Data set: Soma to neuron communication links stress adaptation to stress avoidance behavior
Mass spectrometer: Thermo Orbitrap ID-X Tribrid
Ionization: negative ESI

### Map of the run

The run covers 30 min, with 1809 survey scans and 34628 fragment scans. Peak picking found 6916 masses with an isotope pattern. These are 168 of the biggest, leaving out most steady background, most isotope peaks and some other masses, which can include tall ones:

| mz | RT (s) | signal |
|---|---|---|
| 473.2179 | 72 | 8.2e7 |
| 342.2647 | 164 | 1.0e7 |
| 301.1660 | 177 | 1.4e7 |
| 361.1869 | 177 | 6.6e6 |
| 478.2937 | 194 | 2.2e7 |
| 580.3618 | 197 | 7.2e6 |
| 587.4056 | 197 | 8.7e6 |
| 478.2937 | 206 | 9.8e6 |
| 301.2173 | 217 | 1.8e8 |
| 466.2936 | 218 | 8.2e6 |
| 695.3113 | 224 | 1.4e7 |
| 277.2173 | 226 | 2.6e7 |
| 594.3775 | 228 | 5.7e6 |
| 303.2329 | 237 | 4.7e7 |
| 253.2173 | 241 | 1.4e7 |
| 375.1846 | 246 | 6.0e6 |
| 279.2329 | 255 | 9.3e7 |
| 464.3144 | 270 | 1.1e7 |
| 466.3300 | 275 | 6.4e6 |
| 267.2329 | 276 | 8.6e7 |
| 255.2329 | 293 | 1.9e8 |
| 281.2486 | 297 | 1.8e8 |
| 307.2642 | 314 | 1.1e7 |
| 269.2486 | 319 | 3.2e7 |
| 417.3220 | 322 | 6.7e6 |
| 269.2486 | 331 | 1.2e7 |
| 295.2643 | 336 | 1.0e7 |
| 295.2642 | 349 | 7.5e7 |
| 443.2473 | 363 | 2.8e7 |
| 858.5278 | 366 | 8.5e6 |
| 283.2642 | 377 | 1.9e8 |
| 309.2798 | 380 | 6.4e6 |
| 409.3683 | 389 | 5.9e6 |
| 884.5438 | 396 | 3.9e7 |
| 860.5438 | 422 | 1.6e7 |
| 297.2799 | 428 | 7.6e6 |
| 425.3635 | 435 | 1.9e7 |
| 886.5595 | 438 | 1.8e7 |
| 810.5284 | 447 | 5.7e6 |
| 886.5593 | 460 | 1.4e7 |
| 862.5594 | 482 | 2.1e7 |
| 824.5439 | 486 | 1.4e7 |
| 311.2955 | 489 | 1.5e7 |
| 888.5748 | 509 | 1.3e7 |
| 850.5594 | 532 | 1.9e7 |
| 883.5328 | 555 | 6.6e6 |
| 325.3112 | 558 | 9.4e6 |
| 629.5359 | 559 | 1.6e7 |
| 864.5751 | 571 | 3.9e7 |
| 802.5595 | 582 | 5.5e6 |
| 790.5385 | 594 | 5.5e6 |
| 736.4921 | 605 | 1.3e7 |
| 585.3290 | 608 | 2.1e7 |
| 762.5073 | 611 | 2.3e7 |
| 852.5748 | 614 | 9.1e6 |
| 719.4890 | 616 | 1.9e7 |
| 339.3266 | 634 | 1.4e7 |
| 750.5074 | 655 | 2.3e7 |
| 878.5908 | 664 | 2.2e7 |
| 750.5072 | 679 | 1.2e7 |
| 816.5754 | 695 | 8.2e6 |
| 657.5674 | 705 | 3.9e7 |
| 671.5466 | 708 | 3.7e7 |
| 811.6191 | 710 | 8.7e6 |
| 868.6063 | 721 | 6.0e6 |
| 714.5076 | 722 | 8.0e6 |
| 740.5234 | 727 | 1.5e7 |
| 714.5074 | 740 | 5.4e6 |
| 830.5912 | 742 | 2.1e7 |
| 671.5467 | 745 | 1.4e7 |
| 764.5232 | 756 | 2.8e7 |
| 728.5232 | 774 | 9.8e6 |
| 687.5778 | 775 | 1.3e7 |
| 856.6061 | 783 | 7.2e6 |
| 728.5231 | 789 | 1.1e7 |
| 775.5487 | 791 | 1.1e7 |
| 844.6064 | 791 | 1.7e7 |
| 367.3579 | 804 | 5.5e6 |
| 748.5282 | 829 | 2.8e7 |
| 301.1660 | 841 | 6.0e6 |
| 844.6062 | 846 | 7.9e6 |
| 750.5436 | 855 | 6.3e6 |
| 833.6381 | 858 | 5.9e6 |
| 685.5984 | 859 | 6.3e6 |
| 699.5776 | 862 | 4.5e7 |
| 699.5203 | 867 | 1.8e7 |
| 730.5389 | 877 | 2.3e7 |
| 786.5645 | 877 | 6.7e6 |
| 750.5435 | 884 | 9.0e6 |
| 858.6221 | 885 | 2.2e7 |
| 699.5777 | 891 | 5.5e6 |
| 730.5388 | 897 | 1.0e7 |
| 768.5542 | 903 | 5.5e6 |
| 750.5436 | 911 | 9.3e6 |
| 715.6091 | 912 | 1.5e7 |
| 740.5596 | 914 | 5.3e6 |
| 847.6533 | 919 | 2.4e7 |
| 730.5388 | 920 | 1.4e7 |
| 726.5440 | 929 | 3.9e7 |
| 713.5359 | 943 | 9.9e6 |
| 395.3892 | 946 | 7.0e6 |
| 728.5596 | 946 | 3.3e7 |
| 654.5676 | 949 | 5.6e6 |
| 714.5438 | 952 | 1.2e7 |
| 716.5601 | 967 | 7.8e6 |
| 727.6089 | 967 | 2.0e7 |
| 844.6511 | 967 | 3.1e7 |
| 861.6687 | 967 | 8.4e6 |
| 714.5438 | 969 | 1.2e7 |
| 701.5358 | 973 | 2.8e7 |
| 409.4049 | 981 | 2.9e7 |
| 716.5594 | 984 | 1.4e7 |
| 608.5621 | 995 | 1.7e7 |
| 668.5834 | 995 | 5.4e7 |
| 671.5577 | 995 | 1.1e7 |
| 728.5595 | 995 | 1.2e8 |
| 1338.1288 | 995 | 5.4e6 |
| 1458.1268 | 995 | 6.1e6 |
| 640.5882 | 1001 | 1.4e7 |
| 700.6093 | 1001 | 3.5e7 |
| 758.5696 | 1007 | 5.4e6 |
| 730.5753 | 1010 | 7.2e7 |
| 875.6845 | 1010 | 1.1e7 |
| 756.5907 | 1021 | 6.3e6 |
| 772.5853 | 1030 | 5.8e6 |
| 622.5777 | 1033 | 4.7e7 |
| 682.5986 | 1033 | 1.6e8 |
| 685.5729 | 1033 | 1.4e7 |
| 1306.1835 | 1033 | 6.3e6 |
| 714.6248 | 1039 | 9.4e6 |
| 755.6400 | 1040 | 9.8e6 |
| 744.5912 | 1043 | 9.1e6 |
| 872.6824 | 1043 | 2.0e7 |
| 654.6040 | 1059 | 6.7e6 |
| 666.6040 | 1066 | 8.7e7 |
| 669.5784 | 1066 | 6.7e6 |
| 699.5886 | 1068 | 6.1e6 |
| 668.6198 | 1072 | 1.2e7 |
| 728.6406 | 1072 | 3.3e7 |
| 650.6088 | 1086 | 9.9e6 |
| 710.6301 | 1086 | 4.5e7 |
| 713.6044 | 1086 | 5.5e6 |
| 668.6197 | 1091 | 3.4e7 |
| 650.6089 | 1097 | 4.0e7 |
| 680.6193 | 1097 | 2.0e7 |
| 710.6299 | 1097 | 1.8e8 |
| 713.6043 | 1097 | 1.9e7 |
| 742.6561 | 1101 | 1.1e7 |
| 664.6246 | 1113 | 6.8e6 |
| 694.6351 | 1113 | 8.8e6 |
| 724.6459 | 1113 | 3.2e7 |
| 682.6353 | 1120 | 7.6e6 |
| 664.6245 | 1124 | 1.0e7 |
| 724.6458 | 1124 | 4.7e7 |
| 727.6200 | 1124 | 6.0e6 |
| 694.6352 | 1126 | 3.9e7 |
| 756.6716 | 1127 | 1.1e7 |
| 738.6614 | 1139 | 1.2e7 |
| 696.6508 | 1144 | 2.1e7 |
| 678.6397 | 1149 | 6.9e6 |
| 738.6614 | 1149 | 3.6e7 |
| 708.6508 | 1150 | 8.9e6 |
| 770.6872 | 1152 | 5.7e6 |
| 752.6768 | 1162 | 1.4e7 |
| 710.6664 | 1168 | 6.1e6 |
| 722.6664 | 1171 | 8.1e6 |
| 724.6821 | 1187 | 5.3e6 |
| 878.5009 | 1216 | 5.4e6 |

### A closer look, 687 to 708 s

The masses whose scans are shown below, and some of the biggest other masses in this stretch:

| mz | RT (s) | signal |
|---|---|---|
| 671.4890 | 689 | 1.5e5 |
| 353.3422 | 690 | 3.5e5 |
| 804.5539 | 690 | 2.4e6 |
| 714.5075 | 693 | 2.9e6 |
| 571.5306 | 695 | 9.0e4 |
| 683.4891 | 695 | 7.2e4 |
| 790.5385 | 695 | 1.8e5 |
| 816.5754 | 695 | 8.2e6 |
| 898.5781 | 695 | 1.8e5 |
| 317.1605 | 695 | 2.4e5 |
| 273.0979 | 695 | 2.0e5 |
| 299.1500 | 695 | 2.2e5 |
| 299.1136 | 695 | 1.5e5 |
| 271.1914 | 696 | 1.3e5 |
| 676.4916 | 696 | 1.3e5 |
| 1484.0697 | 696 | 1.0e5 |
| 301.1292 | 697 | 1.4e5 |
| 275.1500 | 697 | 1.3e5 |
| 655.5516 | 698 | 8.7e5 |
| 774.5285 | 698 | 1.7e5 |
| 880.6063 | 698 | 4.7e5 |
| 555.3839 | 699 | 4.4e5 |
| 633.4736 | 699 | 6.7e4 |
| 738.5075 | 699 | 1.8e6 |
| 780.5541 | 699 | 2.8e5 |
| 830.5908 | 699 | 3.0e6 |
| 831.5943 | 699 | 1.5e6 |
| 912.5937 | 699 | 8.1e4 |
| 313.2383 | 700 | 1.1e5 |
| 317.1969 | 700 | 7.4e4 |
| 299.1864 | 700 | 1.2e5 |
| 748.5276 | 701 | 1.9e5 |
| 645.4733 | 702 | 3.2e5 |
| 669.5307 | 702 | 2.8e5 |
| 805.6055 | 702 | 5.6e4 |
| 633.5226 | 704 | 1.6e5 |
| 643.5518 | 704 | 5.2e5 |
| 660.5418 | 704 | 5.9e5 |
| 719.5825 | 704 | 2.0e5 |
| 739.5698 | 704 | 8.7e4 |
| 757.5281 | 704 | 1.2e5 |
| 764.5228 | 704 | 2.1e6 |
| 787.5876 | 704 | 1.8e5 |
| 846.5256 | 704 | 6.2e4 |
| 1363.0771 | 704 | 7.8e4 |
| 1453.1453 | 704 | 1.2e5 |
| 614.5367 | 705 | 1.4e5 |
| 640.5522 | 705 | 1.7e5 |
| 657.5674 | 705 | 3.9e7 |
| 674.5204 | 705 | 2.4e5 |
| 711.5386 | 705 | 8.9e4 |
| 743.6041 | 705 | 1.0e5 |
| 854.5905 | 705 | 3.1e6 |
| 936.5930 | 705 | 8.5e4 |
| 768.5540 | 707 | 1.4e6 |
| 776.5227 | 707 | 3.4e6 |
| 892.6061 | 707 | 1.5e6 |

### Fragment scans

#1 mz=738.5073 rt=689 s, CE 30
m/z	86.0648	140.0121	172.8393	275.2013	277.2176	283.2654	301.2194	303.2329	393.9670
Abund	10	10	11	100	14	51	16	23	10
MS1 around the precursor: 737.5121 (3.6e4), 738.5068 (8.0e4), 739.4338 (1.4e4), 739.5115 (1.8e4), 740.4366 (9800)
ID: phosphatidylethanolamine; PE 18:0_18:4; C41H74NO8P; [M-H]-.

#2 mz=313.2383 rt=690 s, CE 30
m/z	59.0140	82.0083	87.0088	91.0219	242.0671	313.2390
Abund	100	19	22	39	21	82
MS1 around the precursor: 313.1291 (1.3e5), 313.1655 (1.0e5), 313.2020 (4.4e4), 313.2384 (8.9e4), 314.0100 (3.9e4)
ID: Composition C18H33O4-; not identified further. (p = 0.95)

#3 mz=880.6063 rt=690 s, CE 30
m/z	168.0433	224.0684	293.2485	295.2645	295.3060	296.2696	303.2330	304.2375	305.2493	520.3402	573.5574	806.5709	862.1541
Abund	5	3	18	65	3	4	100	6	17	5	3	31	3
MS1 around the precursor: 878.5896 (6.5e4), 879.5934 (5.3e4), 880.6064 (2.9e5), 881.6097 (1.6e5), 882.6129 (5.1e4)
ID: phosphatidylcholine; PC 19:1_20:4; C47H84NO8P; [M+CH3COO]-. Double-bond positions are not determined.

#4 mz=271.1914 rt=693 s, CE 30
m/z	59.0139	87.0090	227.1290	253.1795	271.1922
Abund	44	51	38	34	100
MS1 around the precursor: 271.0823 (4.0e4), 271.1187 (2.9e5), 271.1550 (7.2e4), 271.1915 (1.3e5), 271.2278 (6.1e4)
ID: Composition C15H27O4-; not identified further. (p = 0.98)

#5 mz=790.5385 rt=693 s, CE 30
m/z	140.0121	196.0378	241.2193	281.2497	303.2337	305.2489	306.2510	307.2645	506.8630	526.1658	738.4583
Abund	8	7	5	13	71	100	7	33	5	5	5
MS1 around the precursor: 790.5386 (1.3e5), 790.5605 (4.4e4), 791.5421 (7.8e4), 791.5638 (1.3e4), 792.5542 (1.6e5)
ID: phosphatidylethanolamine; PE 20:3_20:3; C45H78NO8P; [M-H]-. Double-bond positions are not determined.

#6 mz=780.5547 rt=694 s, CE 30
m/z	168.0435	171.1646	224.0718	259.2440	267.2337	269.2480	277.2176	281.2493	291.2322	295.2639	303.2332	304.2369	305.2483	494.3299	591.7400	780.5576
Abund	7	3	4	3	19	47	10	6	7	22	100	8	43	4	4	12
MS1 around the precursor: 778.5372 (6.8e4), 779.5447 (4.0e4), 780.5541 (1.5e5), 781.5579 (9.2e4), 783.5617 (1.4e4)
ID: Likely formula C44H80NO8P ([M-H]-, ion C44H79NO8P-). (p = 0.95) Class: Glycerophospholipids.

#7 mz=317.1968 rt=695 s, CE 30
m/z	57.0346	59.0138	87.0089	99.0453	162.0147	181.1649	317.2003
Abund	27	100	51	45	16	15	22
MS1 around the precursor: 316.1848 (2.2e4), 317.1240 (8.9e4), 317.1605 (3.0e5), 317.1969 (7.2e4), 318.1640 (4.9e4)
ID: Composition C16H29O6-; not identified further. (p = 0.98)

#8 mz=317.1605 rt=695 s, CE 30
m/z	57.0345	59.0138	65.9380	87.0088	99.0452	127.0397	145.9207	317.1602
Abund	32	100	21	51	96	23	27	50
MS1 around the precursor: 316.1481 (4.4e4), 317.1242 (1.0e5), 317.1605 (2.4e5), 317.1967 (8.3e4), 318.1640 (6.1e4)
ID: Composition C15H25O7-; not identified further. (p = 0.92)

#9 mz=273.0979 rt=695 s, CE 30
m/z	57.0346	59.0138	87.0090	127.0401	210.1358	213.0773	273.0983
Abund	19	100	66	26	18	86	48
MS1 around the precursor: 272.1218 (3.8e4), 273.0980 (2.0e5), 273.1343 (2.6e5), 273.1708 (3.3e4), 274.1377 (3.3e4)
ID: Composition C12H17O7-; not identified further. (p = 0.99)

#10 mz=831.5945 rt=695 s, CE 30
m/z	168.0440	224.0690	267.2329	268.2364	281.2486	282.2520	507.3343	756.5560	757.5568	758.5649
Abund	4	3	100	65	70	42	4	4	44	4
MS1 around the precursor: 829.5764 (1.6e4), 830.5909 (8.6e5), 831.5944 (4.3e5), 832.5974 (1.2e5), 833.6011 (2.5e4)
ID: Likely formula C43H82NO8P ([M+CH3COO]-, ion C45H85NO10P-). (p = 0.84) Class: Glycerophospholipids. The selected precursor is its M+1 isotope peak.

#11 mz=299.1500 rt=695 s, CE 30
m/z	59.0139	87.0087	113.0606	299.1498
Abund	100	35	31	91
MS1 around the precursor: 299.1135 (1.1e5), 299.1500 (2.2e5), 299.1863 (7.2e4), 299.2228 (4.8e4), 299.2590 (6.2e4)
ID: Composition C15H23O6-; not identified further. (p = 0.96)

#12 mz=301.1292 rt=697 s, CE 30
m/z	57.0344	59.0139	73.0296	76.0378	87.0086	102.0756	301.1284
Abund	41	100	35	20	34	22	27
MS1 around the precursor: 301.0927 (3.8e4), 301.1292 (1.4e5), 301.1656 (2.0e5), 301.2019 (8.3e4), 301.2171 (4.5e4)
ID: Composition C14H21O7-; not identified further. (p = 0.98)

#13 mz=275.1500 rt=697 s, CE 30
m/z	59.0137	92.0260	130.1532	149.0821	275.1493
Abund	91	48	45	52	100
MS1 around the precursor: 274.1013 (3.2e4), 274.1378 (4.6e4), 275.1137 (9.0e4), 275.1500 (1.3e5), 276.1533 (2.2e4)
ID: Best ion formula, uncertain: C13H23O6-. (p = 0.64) The spectrum may be mixed.

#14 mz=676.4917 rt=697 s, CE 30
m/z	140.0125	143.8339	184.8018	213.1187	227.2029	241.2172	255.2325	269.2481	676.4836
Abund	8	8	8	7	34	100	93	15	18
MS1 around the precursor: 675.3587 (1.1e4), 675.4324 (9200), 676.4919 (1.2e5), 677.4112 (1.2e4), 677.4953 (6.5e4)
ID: Fragments are those of a phosphatidylethanolamine. Mass fits PE 15:0_16:0, C36H72NO8P, as [M-H]-.

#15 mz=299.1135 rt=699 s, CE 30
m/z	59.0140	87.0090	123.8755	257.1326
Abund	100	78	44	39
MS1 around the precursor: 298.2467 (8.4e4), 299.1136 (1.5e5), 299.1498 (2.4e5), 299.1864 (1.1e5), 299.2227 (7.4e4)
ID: Composition C14H19O7-; not identified further. (p = 0.91)

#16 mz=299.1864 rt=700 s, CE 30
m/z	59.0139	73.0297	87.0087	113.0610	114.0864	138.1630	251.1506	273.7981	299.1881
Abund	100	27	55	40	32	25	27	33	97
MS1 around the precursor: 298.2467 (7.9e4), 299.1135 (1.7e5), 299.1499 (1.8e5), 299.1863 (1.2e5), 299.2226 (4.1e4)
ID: Best ion formula, uncertain: C16H27O5-. (p = 0.60) The spectrum may be mixed.

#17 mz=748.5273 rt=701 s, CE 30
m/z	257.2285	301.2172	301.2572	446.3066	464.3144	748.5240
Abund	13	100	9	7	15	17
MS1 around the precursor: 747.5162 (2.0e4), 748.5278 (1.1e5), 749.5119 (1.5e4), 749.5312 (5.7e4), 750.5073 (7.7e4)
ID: Likely formula C43H76NO7P ([M-H]-, ion C43H75NO7P-). (p = 0.99) Class: Glycerophospholipids.

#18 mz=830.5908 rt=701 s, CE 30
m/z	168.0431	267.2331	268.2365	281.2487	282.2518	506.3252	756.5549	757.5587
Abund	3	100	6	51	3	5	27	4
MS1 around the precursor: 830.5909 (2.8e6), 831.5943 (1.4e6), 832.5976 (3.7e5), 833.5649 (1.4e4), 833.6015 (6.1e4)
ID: Level 3: PC 17:1_18:1 | C43H82NO8P | [M+CH3COO]-.

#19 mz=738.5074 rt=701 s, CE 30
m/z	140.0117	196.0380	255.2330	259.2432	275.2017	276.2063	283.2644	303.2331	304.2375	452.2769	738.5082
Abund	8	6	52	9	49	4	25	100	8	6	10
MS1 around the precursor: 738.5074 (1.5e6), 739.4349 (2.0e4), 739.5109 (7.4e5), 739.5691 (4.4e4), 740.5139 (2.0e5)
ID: Level 3: PE 36:4 | C41H74NO8P | [M-H]-.

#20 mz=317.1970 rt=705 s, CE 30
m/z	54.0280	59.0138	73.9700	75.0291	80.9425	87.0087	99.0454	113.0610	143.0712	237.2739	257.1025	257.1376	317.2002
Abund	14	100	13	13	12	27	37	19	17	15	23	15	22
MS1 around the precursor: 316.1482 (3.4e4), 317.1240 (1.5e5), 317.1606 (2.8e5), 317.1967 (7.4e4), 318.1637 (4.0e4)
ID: Best ion formula, uncertain: C16H29O6-. (p = 0.87) The spectrum may be mixed.

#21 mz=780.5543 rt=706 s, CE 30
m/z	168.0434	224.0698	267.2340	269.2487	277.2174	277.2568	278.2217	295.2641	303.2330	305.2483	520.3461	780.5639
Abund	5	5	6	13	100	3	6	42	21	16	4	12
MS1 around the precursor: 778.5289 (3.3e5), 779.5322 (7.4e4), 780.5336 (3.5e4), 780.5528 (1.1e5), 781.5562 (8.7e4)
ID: Likely formula C44H80NO8P ([M-H]-, ion C44H79NO8P-). (p = 0.96) Class: Glycerophospholipids.

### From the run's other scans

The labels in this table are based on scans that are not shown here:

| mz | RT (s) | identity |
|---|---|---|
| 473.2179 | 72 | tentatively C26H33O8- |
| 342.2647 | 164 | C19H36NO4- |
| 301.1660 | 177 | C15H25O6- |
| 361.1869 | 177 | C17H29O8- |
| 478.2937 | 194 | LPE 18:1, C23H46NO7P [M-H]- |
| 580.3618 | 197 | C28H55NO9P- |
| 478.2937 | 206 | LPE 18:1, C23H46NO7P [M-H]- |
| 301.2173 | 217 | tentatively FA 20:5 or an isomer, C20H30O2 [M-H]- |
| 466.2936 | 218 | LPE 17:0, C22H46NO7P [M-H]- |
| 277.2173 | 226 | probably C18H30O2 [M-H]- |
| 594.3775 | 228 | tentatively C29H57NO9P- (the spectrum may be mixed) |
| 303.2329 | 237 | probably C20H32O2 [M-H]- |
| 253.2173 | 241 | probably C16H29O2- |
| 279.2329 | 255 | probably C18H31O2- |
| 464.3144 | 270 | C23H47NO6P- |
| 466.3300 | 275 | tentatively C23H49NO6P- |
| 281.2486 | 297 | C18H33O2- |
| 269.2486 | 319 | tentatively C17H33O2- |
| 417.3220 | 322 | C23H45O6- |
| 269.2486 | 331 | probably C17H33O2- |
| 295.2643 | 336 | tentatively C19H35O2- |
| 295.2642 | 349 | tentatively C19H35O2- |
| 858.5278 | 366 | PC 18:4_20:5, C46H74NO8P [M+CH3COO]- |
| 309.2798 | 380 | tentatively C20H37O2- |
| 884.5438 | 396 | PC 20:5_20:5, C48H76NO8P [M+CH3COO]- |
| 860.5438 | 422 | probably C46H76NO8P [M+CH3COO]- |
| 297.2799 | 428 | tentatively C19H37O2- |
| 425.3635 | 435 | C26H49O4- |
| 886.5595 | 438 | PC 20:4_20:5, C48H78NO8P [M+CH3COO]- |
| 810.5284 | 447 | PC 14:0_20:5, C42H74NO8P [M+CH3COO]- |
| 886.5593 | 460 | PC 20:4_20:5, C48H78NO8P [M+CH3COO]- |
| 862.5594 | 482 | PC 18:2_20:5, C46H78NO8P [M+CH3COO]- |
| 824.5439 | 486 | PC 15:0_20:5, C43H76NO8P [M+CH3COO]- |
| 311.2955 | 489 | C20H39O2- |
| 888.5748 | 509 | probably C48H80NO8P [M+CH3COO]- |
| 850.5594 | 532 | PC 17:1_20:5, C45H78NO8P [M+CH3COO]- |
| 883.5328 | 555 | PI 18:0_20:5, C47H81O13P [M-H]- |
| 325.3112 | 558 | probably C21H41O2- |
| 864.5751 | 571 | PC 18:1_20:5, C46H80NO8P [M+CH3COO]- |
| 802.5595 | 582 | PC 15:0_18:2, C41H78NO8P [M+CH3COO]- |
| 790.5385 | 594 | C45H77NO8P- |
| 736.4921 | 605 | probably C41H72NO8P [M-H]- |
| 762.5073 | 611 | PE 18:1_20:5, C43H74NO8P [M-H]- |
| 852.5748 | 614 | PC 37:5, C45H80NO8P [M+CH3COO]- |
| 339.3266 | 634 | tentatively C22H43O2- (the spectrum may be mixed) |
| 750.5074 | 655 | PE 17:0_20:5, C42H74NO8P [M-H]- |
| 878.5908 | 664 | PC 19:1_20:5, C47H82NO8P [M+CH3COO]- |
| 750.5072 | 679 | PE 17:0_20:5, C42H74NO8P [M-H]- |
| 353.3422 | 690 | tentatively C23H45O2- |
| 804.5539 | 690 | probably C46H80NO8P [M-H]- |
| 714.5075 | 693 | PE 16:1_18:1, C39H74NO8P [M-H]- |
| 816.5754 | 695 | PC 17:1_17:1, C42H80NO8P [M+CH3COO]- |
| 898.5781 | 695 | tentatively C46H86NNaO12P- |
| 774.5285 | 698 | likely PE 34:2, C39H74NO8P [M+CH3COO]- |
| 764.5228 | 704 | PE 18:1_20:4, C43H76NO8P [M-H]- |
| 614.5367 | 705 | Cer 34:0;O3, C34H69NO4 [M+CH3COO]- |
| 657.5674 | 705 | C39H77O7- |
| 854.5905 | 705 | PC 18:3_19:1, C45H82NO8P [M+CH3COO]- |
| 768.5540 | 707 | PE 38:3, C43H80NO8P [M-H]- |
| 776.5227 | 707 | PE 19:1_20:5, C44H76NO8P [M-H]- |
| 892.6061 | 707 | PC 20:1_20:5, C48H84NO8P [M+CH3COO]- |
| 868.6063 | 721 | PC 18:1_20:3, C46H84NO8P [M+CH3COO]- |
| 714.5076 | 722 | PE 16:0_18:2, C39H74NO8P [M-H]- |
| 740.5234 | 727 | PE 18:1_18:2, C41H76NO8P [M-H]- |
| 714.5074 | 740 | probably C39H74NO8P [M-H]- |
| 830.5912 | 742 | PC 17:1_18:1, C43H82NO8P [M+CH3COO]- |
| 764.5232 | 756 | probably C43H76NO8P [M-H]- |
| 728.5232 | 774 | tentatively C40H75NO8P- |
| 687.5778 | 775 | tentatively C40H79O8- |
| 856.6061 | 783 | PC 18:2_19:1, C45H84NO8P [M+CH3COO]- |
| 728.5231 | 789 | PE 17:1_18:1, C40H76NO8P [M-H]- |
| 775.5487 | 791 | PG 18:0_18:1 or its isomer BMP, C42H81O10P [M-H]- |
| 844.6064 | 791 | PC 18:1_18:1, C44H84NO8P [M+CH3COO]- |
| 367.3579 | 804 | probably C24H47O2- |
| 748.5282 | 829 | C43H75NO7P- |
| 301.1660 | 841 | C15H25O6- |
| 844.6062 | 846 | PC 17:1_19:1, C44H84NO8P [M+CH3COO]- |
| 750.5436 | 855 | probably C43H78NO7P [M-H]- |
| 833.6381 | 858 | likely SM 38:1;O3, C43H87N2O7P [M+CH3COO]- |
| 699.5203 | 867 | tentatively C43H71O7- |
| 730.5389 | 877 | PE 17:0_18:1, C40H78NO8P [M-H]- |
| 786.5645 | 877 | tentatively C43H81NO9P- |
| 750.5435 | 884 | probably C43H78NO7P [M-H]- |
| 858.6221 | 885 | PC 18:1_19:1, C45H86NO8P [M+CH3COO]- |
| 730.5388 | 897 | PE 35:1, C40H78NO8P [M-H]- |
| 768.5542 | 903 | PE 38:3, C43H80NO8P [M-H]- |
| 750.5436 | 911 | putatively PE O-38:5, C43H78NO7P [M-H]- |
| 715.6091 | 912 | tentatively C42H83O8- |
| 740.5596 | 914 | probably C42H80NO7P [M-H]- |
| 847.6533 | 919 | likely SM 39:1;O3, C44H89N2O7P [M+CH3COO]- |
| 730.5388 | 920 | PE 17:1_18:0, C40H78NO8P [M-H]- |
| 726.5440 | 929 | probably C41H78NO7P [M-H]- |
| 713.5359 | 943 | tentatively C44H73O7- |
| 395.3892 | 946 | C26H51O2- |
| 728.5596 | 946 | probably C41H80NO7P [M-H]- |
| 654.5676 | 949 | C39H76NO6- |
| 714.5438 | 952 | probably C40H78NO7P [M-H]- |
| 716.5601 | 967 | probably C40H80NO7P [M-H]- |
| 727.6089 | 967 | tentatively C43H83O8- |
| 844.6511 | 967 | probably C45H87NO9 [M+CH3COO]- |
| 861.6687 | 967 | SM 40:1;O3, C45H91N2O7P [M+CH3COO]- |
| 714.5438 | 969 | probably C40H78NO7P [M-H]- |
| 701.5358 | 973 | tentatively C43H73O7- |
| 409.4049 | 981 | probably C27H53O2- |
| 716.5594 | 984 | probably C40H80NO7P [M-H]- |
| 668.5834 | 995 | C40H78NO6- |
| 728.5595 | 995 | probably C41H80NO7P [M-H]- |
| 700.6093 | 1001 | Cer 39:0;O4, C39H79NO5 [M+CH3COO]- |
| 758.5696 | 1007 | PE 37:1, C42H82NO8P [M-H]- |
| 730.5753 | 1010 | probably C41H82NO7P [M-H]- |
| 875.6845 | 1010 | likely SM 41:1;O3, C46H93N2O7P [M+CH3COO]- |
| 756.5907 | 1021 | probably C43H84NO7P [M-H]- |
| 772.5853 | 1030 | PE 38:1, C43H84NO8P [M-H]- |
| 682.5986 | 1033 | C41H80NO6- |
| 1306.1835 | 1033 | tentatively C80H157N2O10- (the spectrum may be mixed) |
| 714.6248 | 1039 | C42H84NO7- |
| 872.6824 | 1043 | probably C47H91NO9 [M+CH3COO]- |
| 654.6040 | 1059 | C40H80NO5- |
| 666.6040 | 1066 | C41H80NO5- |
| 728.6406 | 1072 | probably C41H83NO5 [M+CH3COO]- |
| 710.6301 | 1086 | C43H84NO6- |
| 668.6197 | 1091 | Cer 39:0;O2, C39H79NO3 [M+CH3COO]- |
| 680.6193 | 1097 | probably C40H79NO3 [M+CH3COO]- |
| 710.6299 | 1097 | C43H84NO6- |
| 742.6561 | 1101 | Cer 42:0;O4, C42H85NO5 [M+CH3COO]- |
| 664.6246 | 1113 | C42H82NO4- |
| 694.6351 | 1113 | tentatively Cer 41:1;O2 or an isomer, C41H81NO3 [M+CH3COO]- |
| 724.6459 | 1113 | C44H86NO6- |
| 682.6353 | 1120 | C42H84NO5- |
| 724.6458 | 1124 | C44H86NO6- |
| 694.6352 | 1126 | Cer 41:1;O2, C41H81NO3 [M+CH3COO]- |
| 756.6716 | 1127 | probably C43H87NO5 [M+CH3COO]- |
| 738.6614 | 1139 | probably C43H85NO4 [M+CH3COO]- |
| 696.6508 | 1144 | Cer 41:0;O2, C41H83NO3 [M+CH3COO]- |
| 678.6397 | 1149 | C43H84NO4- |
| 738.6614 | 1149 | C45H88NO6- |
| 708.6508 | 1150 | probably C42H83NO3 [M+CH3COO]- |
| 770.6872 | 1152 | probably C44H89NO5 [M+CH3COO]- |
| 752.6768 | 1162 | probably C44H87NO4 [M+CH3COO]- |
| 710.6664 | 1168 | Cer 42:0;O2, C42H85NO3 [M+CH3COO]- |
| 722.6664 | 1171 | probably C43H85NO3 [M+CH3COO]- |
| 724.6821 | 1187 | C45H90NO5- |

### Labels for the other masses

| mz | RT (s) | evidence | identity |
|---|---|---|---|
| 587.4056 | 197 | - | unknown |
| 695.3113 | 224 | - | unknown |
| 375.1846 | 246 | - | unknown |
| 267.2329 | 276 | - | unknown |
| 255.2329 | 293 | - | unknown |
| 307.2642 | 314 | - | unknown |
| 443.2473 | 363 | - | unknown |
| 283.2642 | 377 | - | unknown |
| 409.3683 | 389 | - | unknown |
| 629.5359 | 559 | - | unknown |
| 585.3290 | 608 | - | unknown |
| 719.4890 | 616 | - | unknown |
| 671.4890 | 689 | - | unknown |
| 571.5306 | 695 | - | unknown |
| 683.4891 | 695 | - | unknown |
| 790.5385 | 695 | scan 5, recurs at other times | PE 20:3_20:3, C45H78NO8P [M-H]- (perhaps background, or a peak's tail) |
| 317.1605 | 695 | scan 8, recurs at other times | C15H25O7- (perhaps background, or a peak's tail) |
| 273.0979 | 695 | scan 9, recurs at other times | C12H17O7- (perhaps background, or a peak's tail) |
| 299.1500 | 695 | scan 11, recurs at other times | C15H23O6- (perhaps background, or a peak's tail) |
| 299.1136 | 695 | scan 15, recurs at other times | C14H19O7- (perhaps background, or a peak's tail) |
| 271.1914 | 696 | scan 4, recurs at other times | C15H27O4- (perhaps background, or a peak's tail) |
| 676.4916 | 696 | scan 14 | PE 15:0_16:0, C36H72NO8P [M-H]- |
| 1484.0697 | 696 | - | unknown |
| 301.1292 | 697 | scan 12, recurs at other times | C14H21O7- (perhaps background, or a peak's tail) |
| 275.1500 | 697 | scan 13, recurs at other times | tentatively C13H23O6- (the spectrum may be mixed) (perhaps background, or a peak's tail) |
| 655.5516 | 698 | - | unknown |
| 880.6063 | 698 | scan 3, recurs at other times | PC 19:1_20:4, C47H84NO8P [M+CH3COO]- (perhaps background, or a peak's tail) |
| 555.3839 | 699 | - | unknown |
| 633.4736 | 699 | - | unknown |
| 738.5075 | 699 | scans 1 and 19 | PE 18:0_18:4, C41H74NO8P [M-H]- |
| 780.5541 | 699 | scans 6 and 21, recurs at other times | probably C44H80NO8P [M-H]- (perhaps background, or a peak's tail) |
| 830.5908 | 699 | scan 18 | PC 17:1_18:1, C43H82NO8P [M+CH3COO]- |
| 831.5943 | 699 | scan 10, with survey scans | probably an isotope peak of 830.5908 |
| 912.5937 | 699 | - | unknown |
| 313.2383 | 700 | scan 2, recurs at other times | C18H33O4- (perhaps background, or a peak's tail) |
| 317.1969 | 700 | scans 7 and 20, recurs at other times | C16H29O6- (perhaps background, or a peak's tail) |
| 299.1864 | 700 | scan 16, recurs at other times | tentatively C16H27O5- (the spectrum may be mixed) (perhaps background, or a peak's tail) |
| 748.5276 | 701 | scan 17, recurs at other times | probably C43H76NO7P [M-H]- (perhaps background, or a peak's tail) |
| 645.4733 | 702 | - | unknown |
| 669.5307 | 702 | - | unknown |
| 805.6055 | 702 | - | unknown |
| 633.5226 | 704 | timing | probably [M+Cl]- of the molecule that gives 657.5674 (C37H74O5) |
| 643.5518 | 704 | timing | probably [M+HCOO]- of the molecule that gives 657.5674 (C37H74O5) |
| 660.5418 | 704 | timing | probably [M+NO3]- of the molecule that gives 657.5674 (C37H74O5) |
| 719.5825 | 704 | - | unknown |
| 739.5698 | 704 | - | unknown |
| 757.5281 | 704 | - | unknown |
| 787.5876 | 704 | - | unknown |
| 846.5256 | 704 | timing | probably [M-H+CH3COONa]- of the molecule that gives 764.5228 (PE 18:1_20:4) |
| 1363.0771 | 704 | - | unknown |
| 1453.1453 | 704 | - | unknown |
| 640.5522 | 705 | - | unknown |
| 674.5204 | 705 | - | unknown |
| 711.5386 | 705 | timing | probably [M+CF3COO]- of the molecule that gives 657.5674 (C37H74O5) |
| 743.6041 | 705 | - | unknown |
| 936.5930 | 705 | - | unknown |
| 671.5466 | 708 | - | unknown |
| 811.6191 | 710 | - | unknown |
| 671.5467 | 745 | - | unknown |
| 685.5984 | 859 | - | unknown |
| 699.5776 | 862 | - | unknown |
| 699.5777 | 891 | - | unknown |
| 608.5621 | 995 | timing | probably [M-H]- of the molecule that gives 668.5834 (C38H75NO4) |
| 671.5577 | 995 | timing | probably [M+NO3]- of the molecule that gives 668.5834 (C38H75NO4) |
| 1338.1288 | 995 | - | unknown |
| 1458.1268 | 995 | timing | probably [2M-H]- of the molecule that gives 728.5595 (C41H80NO7P) |
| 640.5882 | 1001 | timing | probably [M-H]- of the molecule that gives 700.6093 (Cer 39:0;O4) |
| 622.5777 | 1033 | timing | probably [M-H]- of the molecule that gives 682.5986 (C39H77NO4) |
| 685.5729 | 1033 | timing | probably [M+NO3]- of the molecule that gives 682.5986 (C39H77NO4) |
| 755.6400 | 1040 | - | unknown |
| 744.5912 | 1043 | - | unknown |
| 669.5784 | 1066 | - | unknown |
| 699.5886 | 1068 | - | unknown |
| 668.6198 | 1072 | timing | probably [M-H]- of the molecule that gives 728.6406 (C41H83NO5) |
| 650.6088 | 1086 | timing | probably [M-H]- of the molecule that gives 710.6301 (C41H81NO4) |
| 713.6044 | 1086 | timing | probably [M+NO3]- of the molecule that gives 710.6301 (C41H81NO4) |
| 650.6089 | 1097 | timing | probably [M-H]- of the molecule that gives 710.6299 (C41H81NO4) |
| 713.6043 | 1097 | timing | probably [M+NO3]- of the molecule that gives 710.6299 (C41H81NO4) |
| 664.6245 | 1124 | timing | probably [M-H]- of the molecule that gives 724.6458 (C42H83NO4) |
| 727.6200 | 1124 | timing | probably [M+NO3]- of the molecule that gives 724.6458 (C42H83NO4) |
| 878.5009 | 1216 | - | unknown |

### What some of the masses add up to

- At 704 s, 2 masses probably come from one molecule, PE 18:1_20:4 (C43H76NO8P): 764.5228 [M-H]- and 846.5256 [M-H+CH3COONa]-.
- At 705 s, 5 masses probably come from one molecule, C37H74O5: 657.5674 [M+CH3COO]-, 643.5518 [M+HCOO]-, 633.5226 [M+Cl]-, 660.5418 [M+NO3]- and 711.5386 [M+CF3COO]-.
- At 995 s, 2 masses probably come from one molecule, C41H80NO7P: 728.5595 [M-H]- and 1458.1268 [2M-H]-.
- At 995 s, 3 masses probably come from one molecule, C38H75NO4: 668.5834 [M+CH3COO]-, 608.5621 [M-H]- and 671.5577 [M+NO3]-.
- At 1001 s, 2 masses probably come from one molecule, Cer 39:0;O4 (C39H79NO5): 700.6093 [M+CH3COO]- and 640.5882 [M-H]-.
- At 1033 s, 3 masses probably come from one molecule, C39H77NO4: 682.5986 [M+CH3COO]-, 622.5777 [M-H]- and 685.5729 [M+NO3]-.
- At 1072 s, 2 masses probably come from one molecule, C41H83NO5: 728.6406 [M+CH3COO]- and 668.6198 [M-H]-.
- At 1086 s, 3 masses probably come from one molecule, C41H81NO4: 710.6301 [M+CH3COO]-, 650.6088 [M-H]- and 713.6044 [M+NO3]-.
- At 1097 s, 3 masses probably come from one molecule, C41H81NO4: 710.6299 [M+CH3COO]-, 650.6089 [M-H]- and 713.6043 [M+NO3]-.
- At 1124 s, 3 masses probably come from one molecule, C42H83NO4: 724.6458 [M+CH3COO]-, 664.6245 [M-H]- and 727.6200 [M+NO3]-.